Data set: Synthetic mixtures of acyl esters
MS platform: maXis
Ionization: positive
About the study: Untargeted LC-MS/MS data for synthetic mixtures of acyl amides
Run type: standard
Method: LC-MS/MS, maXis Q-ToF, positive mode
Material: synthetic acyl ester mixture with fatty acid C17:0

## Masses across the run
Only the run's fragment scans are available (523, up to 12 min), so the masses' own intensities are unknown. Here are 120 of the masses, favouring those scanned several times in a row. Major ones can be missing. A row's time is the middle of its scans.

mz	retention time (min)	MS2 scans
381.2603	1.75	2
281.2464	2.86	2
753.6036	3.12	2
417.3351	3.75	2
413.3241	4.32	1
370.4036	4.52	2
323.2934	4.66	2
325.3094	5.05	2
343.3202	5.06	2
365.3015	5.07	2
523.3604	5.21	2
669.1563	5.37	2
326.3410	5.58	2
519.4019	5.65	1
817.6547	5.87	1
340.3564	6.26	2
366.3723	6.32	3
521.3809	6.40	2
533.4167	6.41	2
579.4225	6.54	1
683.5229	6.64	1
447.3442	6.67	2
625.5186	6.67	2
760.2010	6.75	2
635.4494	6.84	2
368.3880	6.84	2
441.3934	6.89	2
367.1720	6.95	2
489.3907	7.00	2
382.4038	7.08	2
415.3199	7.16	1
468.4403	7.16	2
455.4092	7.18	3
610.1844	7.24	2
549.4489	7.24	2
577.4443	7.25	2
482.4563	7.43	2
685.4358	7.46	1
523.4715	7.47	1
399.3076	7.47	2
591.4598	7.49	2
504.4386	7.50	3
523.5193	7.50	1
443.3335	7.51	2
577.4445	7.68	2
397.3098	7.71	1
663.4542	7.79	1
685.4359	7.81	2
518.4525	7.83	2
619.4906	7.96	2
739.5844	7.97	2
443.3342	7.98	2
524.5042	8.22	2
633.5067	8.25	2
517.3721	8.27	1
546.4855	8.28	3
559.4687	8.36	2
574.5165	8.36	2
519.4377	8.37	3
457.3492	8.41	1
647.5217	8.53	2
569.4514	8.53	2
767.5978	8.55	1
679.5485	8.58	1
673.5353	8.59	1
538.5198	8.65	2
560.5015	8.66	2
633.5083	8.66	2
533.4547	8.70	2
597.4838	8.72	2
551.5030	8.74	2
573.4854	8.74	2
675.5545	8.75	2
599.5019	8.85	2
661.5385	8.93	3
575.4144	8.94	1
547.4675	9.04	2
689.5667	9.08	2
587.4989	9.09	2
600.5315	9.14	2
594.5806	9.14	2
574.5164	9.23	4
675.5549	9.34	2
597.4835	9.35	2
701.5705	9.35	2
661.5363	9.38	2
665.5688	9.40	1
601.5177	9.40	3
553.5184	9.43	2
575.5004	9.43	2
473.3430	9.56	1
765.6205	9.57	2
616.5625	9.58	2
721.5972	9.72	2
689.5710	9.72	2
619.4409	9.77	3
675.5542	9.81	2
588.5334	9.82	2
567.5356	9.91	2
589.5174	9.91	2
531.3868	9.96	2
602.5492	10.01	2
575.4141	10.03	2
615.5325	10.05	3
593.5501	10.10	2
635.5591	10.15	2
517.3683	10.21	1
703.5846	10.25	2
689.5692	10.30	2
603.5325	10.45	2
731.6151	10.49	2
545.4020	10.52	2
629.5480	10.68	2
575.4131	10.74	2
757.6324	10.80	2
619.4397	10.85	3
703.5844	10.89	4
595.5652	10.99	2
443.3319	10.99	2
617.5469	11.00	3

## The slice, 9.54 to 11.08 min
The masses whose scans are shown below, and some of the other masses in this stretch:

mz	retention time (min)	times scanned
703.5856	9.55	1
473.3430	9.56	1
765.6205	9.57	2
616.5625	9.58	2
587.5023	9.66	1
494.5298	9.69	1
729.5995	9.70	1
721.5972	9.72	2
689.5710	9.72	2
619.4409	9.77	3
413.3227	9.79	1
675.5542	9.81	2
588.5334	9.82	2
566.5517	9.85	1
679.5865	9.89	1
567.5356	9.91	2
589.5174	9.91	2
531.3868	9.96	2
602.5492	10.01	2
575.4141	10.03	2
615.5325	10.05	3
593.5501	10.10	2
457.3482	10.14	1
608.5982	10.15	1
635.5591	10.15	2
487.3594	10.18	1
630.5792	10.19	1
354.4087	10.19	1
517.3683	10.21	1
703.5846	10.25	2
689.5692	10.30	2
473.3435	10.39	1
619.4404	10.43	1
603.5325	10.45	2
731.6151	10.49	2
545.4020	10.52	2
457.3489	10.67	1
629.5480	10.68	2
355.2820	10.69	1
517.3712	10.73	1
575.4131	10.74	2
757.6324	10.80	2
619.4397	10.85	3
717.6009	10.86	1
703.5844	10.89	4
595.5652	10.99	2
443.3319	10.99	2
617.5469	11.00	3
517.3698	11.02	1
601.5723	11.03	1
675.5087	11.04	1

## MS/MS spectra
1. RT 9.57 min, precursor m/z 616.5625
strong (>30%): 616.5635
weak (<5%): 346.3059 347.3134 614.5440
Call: Likely formula C38H75NO3 ([M+Na]+, ion C38H75NNaO3+). Confidence 0.88. Class: Fatty Acyls. This ion alone may not settle the call.
Assigned peaks:
346.3059: C21H41NNaO+
616.5635: C38H75NNaO3+ precursor

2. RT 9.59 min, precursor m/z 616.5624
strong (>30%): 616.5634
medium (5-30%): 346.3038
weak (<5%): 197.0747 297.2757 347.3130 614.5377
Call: Likely formula C38H75NO3 ([M+Na]+, ion C38H75NNaO3+). This ion alone may not settle the call. Confidence 0.82.
Assigned peaks:
297.2757: C19H37O2+
346.3038: C21H41NNaO+
616.5634: C38H75NNaO3+ precursor

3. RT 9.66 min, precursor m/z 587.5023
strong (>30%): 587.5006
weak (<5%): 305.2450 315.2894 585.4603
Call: Best ion formula, uncertain: C36H68NaO4+. This scan alone may not settle the call. Confidence 0.70.
Assigned peaks:
315.2894: C19H39O3+
587.5006: C36H68NaO4+ precursor

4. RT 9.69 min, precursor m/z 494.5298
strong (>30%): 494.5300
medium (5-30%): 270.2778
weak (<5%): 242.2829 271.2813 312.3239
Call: Likely formula C33H67NO ([M+H]+, ion C33H68NO+). Confidence 0.95.
Assigned peaks:
242.2829: C16H36N+
270.2778: C17H36NO+
312.3239: C20H42NO+ loss of C13H26
494.5300: C33H68NO+ precursor
Candidates for C33H67NO [M+H]+, with the chance of each:
CCCCCCCCCCCCCCCCNC(=O)CCCCCCCCCCCCCCCC (in silico): 0.18
none of these: 0.82

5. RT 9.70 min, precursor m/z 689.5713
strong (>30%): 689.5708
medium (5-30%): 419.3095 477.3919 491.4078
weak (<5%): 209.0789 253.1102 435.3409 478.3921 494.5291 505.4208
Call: Best ion formula, uncertain: C43H77O6+.
Assigned peaks:
209.0789: C11H13O4+
419.3095: C26H43O4+
435.3409: C27H47O4+
477.3919: C30H53O4+
491.4078: C31H55O4+ loss of C12H22O2
505.4208: C32H57O4+ loss of C11H20O2
689.5708: C43H77O6+ precursor

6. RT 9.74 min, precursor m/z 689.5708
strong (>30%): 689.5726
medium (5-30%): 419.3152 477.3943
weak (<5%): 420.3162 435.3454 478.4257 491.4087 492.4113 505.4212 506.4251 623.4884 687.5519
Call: Best ion formula, uncertain: C43H77O6+.
Assigned peaks:
419.3152: C26H43O4+
435.3454: C27H47O4+
477.3943: C30H53O4+
491.4087: C31H55O4+ loss of C12H22O2
505.4212: C32H57O4+ loss of C11H20O2
689.5726: C43H77O6+ precursor

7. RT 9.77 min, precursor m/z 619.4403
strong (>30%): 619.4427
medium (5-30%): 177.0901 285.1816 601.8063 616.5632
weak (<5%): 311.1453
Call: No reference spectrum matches. Candidate ion formulas, none certain: C33H63O10+, score 0.12.

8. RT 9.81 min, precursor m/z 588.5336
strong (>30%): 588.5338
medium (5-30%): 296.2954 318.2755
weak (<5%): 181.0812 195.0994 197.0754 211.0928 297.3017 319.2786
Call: Best ion formula, uncertain: C36H71NNaO3+. This ion alone may not settle the call.

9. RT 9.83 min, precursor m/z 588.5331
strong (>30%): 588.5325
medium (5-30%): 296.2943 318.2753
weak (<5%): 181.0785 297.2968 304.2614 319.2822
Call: A weak lead: Cer 36:1;O2, C36H71NO3, [M+Na]+. This ion alone may not settle the call. Confidence 0.66.
Assigned peaks:
296.2943: C19H38NO+
588.5325: C36H71NNaO3+ precursor

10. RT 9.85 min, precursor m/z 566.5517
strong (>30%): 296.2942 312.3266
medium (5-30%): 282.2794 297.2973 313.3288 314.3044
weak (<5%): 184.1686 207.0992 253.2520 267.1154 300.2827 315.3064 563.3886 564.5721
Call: Comes out with scan 9, and the two masses fit one molecule, C36H71NO3, as [M+Na]+ there and [M+H]+ here. Probably Cer 36:1;O2, C36H71NO3, as [M+H]+. Confidence 0.71.
Assigned peaks:
253.2520: C17H33O+
282.2794: C18H36NO+
296.2942: C19H38NO+
312.3266: C20H42NO+
314.3044: C19H40NO2+

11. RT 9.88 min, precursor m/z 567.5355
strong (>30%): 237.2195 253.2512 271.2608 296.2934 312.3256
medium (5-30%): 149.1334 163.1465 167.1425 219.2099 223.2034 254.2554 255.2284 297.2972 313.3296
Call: Composition C36H71O4+; not identified further. Confidence 1.00. Class: Fatty Acyls.
Assigned peaks:
163.1465: C12H19+
167.1425: C11H19O+
219.2099: C16H27+
223.2034: C15H27O+
237.2195: C16H29O+
253.2512: C17H33O+
255.2284: C16H31O2+
271.2608: C17H35O2+

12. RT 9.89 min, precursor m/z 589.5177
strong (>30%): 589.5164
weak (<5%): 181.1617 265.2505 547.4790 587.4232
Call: Best ion formula, uncertain: C38H69O4+. This scan alone may not settle the call.

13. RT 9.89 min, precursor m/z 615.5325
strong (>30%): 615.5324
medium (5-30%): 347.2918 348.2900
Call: Best ion formula, uncertain: C38H72NaO4+. This scan alone may not settle the call. Confidence 0.80.

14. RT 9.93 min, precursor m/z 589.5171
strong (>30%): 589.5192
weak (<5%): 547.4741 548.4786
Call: Best ion formula, uncertain: C38H69O4+. This scan alone may not settle the call.

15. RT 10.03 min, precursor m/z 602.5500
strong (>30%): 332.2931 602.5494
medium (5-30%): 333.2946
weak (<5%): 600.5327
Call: Best ion formula, uncertain: C37H73NNaO3+. This ion alone may not settle the call.

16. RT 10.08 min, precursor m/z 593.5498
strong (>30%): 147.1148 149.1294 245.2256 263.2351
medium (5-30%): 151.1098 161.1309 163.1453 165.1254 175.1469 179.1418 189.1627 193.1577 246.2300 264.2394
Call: Best ion formula, uncertain: C38H73O4+. Confidence 0.86. Class: Fatty Acyls.
Assigned peaks:
147.1148: C11H15+
151.1098: C10H15O+
161.1309: C12H17+
163.1453: C12H19+
165.1254: C11H17O+
175.1469: C13H19+
179.1418: C12H19O+
189.1627: C14H21+
193.1577: C13H21O+
245.2256: C18H29+
263.2351: C18H31O+

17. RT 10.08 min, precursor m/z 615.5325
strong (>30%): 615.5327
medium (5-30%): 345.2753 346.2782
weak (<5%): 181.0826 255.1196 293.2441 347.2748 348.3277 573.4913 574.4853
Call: [M+Na]+ of C38H72O4; a weak lead is 19-[(Z)-octadec-9-enoyl]oxyicosanoic acid, CCCCCCCCC=CCCCCCCCC(=O)OC(C)CCCCCCCCCCCCCCCCCC(=O)O or something close to it. Confidence 0.51. Class: Fatty Acyls. This ion alone may not settle the call.
Assigned peaks:
345.2753: C21H38NaO2+
615.5327: C38H72NaO4+ precursor

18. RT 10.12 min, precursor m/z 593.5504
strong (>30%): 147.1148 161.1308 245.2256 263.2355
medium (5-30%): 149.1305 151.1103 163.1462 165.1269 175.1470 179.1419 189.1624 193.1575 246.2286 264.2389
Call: Elutes with scan 17, and the two masses fit one molecule, C38H72O4, as [M+Na]+ there and [M+H]+ here. So this ion is probably C38H73O4+.
Assigned peaks:
147.1148: C11H15+
149.1305: C11H17+
151.1103: C10H15O+
161.1308: C12H17+
163.1462: C12H19+
165.1269: C11H17O+
175.1470: C13H19+
179.1419: C12H19O+
189.1624: C14H21+
193.1575: C13H21O+
245.2256: C18H29+
263.2355: C18H31O+

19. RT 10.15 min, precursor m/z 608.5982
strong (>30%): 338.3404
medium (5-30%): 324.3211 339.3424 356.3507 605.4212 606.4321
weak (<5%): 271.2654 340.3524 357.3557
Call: Best ion formula, uncertain: C39H78NO3+. Confidence 0.71.
Assigned peaks:
324.3211: C21H42NO+
338.3404: C22H44NO+
356.3507: C22H46NO2+

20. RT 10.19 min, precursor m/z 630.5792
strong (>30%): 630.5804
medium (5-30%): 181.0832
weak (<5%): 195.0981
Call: Best ion formula, uncertain: C39H77NNaO3+. This ion alone may not settle the call.

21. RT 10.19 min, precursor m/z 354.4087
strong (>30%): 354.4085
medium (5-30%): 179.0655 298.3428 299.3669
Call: Best ion formula, uncertain: C24H52N+.

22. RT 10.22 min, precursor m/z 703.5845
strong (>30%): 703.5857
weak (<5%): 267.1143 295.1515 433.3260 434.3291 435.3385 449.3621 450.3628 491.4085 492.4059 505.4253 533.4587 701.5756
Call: Best ion formula, uncertain: C42H80NaO6+.
Assigned peaks:
433.3260: C25H46NaO4+
435.3385: C25H48NaO4+
449.3621: C28H49O4+
491.4085: C31H55O4+
505.4253: C32H57O4+
703.5857: C42H80NaO6+ precursor

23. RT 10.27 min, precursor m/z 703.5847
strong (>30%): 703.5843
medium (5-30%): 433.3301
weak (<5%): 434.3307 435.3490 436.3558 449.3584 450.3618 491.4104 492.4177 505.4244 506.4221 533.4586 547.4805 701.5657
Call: Best ion formula, uncertain: C42H80NaO6+. This scan alone may not settle the call.

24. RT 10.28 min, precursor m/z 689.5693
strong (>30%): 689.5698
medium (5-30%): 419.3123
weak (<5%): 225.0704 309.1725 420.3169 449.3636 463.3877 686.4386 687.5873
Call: Best ion formula, uncertain: C41H78NaO6+. This scan alone may not settle the call.

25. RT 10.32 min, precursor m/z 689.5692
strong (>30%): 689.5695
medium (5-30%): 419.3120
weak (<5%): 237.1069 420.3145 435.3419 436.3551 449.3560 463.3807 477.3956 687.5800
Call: Best ion formula, uncertain: C41H78NaO6+. This scan alone may not settle the call. Confidence 0.71.
Assigned peaks:
237.1069: C11H18NaO4+
419.3120: C24H44NaO4+
689.5695: C41H78NaO6+ precursor

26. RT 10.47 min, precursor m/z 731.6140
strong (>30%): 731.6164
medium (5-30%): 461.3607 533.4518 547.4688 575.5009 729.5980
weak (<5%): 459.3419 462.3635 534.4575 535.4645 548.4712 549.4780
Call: Best ion formula, uncertain: C44H84NaO6+.
Assigned peaks:
459.3419: C27H48NaO4+
461.3607: C27H50NaO4+
731.6164: C44H84NaO6+ precursor

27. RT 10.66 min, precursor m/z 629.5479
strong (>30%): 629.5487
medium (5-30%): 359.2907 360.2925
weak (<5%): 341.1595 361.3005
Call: Best ion formula, uncertain: C41H73O4+. Confidence 0.59. Class: Fatty Acyls.
Assigned peaks:
359.2907: C24H39O2+
629.5487: C41H73O4+ precursor

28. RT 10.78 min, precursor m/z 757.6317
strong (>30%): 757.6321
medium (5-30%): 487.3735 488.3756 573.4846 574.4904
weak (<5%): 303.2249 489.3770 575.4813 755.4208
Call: Best ion formula, uncertain: C48H85O6+. This scan alone may not settle the call. Confidence 0.79.
Assigned peaks:
487.3735: C31H51O4+
573.4846: C37H65O4+ loss of C11H20O2
757.6321: C48H85O6+ precursor

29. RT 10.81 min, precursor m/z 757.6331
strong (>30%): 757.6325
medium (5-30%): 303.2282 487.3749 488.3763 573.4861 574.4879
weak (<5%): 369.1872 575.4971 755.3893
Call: Best ion formula, uncertain: C48H85O6+. This scan alone may not settle the call. Confidence 0.80.
Assigned peaks:
303.2282: C20H31O2+
487.3749: C31H51O4+
573.4861: C37H65O4+ loss of C11H20O2
575.4971: C37H67O4+ loss of C11H18O2
757.6325: C48H85O6+ precursor

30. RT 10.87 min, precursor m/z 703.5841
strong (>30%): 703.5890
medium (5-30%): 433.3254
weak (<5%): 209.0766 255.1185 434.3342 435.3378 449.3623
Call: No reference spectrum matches. Candidate ion formulas, none certain: C42H80NaO6+, score 0.11.

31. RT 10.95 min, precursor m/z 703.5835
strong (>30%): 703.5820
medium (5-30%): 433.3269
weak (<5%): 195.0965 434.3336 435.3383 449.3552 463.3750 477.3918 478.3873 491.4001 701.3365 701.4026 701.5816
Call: Best ion formula, uncertain: C42H80NaO6+.
Assigned peaks:
195.0965: C9H16NaO3+
433.3269: C25H46NaO4+
435.3383: C25H48NaO4+
491.4001: C29H56NaO4+
703.5820: C42H80NaO6+ precursor

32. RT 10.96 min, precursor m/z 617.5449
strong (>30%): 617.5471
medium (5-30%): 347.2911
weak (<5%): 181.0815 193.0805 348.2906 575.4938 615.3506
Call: [M+Na]+ of C38H74O4; a weak lead is CCCCCCCCCCCCCCCCCCCC(OC(=O)CCCCCCCCCCCCCCCC)C(=O)O or something close to it. This scan alone may not settle the call. Confidence 0.61.
Assigned peaks:
181.0815: C8H14NaO3+
193.0805: C9H14NaO3+
347.2911: C21H40NaO2+
575.4938: C35H68NaO4+ loss of C3H6
617.5471: C38H74NaO4+ precursor
Candidates for C38H74O4 [M+Na]+, with the chance of each:
CCCCCCCCCCCCCCCCCCCC(OC(=O)CCCCCCCCCCCCCCCC)C(=O)O: 0.27
9-heptadecanoyloxyhenicosanoic acid, CCCCCCCCCCCCCCCCC(=O)OC(CCCCCCCCCCCC)CCCCCCCC(=O)O: 0.20
none of these: 0.53

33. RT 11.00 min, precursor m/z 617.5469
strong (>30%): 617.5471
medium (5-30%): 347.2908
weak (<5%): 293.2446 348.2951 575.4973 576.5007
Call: [M+Na]+ of C38H74O4; a weak lead is CCCCCCCCCCCCCCCCCCCC(OC(=O)CCCCCCCCCCCCCCCC)C(=O)O or something close to it. Confidence 0.66. Class: Fatty Acyls.
Assigned peaks:
347.2908: C21H40NaO2+
575.4973: C35H68NaO4+ loss of C3H6
617.5471: C38H74NaO4+ precursor
Candidates for C38H74O4 [M+Na]+, with the chance of each:
CCCCCCCCCCCCCCCCCCCC(OC(=O)CCCCCCCCCCCCCCCC)C(=O)O: 0.19
9-heptadecanoyloxyhenicosanoic acid, CCCCCCCCCCCCCCCCC(=O)OC(CCCCCCCCCCCC)CCCCCCCC(=O)O: 0.19
none of these: 0.62

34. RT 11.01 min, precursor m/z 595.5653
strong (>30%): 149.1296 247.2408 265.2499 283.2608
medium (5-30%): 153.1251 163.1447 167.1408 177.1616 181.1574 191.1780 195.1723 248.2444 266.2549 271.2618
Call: Elutes with scan 32, and the two masses fit one molecule, C38H74O4, as [M+Na]+ there and [M+H]+ here. C38H74O4, [M+H]+, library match (level 2). SMILES CCCCCCCCCCCCCCCCCCCC(OC(=O)CCCCCCCCCCCCCCCC)C(=O)O Chain isomers are possible.
Assigned peaks:
149.1296: C11H17+
153.1251: C10H17O+
167.1408: C11H19O+
177.1616: C13H21+
181.1574: C12H21O+
191.1780: C14H23+
195.1723: C13H23O+
247.2408: C18H31+
265.2499: C18H33O+
271.2618: C17H35O2+
283.2608: C18H35O2+

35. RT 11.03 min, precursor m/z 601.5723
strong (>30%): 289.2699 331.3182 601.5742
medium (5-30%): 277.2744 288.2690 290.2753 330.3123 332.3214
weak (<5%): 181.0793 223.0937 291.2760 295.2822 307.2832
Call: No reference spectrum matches. Candidate ion formulas, none certain: C37H77O5+, score 0.15.

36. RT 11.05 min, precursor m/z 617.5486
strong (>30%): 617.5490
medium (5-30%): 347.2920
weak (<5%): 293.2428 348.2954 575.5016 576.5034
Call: Appears at about the same time as scan 34, and together they fit one molecule, C38H74O4, as [M+H]+ there and [M+Na]+ here. [M+Na]+ of C38H74O4; a weak lead is CCCCCCCCCCCCCCCCCCCC(OC(=O)CCCCCCCCCCCCCCCC)C(=O)O or something close to it. Confidence 0.66. Class: Fatty Acyls.
Assigned peaks:
347.2920: C21H40NaO2+
575.5016: C35H68NaO4+ loss of C3H6
617.5490: C38H74NaO4+ precursor
Candidates for C38H74O4 [M+Na]+, with the chance of each:
CCCCCCCCCCCCCCCCCCCC(OC(=O)CCCCCCCCCCCCCCCC)C(=O)O: 0.19
9-heptadecanoyloxyhenicosanoic acid, CCCCCCCCCCCCCCCCC(=O)OC(CCCCCCCCCCCC)CCCCCCCC(=O)O: 0.19
none of these: 0.62

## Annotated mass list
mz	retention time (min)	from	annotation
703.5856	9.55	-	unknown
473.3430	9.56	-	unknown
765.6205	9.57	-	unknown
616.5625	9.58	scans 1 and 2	probably C38H75NO3 [M+Na]+
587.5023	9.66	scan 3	tentatively C36H68NaO4+
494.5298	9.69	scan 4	probably C33H67NO [M+H]+
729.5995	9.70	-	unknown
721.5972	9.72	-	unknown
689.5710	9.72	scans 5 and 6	tentatively C43H77O6+
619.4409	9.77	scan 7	unknown
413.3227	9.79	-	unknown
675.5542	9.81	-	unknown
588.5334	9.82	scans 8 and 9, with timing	probably [M+Na]+ of the molecule that gives 566.5517 (likely Cer 36:1;O2)
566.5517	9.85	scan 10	likely Cer 36:1;O2, C36H71NO3 [M+H]+
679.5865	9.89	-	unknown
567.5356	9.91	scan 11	C36H71O4+
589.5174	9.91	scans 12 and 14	tentatively C38H69O4+
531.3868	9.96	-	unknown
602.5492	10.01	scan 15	tentatively C37H73NNaO3+
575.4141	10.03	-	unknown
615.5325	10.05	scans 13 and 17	tentatively 19-[(Z)-octadec-9-enoyl]oxyicosanoic acid or an isomer, C38H72O4 [M+Na]+
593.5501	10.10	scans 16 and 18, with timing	probably [M+H]+ of the molecule that gives 615.5325 (tentatively 19-[(Z)-octadec-9-enoyl]oxyicosanoic acid or an isomer)
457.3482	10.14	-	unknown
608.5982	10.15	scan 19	tentatively C39H78NO3+
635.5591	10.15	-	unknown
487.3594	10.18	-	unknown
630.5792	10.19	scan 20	tentatively C39H77NNaO3+
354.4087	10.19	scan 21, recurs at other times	tentatively C24H52N+ (perhaps background, or a peak's tail)
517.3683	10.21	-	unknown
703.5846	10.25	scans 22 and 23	tentatively C42H80NaO6+
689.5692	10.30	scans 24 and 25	tentatively C41H78NaO6+
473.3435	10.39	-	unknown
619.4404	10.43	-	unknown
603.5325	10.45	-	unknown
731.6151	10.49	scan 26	tentatively C44H84NaO6+
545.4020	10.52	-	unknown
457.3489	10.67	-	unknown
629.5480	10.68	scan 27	tentatively C41H73O4+
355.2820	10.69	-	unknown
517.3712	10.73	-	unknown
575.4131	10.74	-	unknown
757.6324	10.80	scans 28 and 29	tentatively C48H85O6+
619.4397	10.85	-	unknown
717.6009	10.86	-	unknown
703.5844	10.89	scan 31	tentatively C42H80NaO6+
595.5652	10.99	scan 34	putatively CCCCCCCCCCCCCCCCCCCC(OC(=O)CCCCCCCCCCCCCCCC)C(=O)O or an isomer, C38H74O4 [M+H]+
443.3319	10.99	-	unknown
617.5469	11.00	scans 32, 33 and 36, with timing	probably [M+Na]+ of the molecule that gives 595.5652 (C38H74O4)
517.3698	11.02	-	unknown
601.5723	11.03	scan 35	unknown
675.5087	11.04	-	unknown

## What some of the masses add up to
- At 9.85 min, 2 masses probably come from one molecule, likely Cer 36:1;O2 (C36H71NO3): 566.5517 [M+H]+ and 588.5334 [M+Na]+.
- At 10.05 min, 2 masses probably come from one molecule, tentatively 19-[(Z)-octadec-9-enoyl]oxyicosanoic acid or an isomer (C38H72O4): 615.5325 [M+Na]+ and 593.5501 [M+H]+.
- At 10.99 min, 2 masses probably come from one molecule, putatively CCCCCCCCCCCCCCCCCCCC(OC(=O)CCCCCCCCCCCCCCCC)C(=O)O or an isomer (C38H74O4): 595.5652 [M+H]+ and 617.5469 [M+Na]+.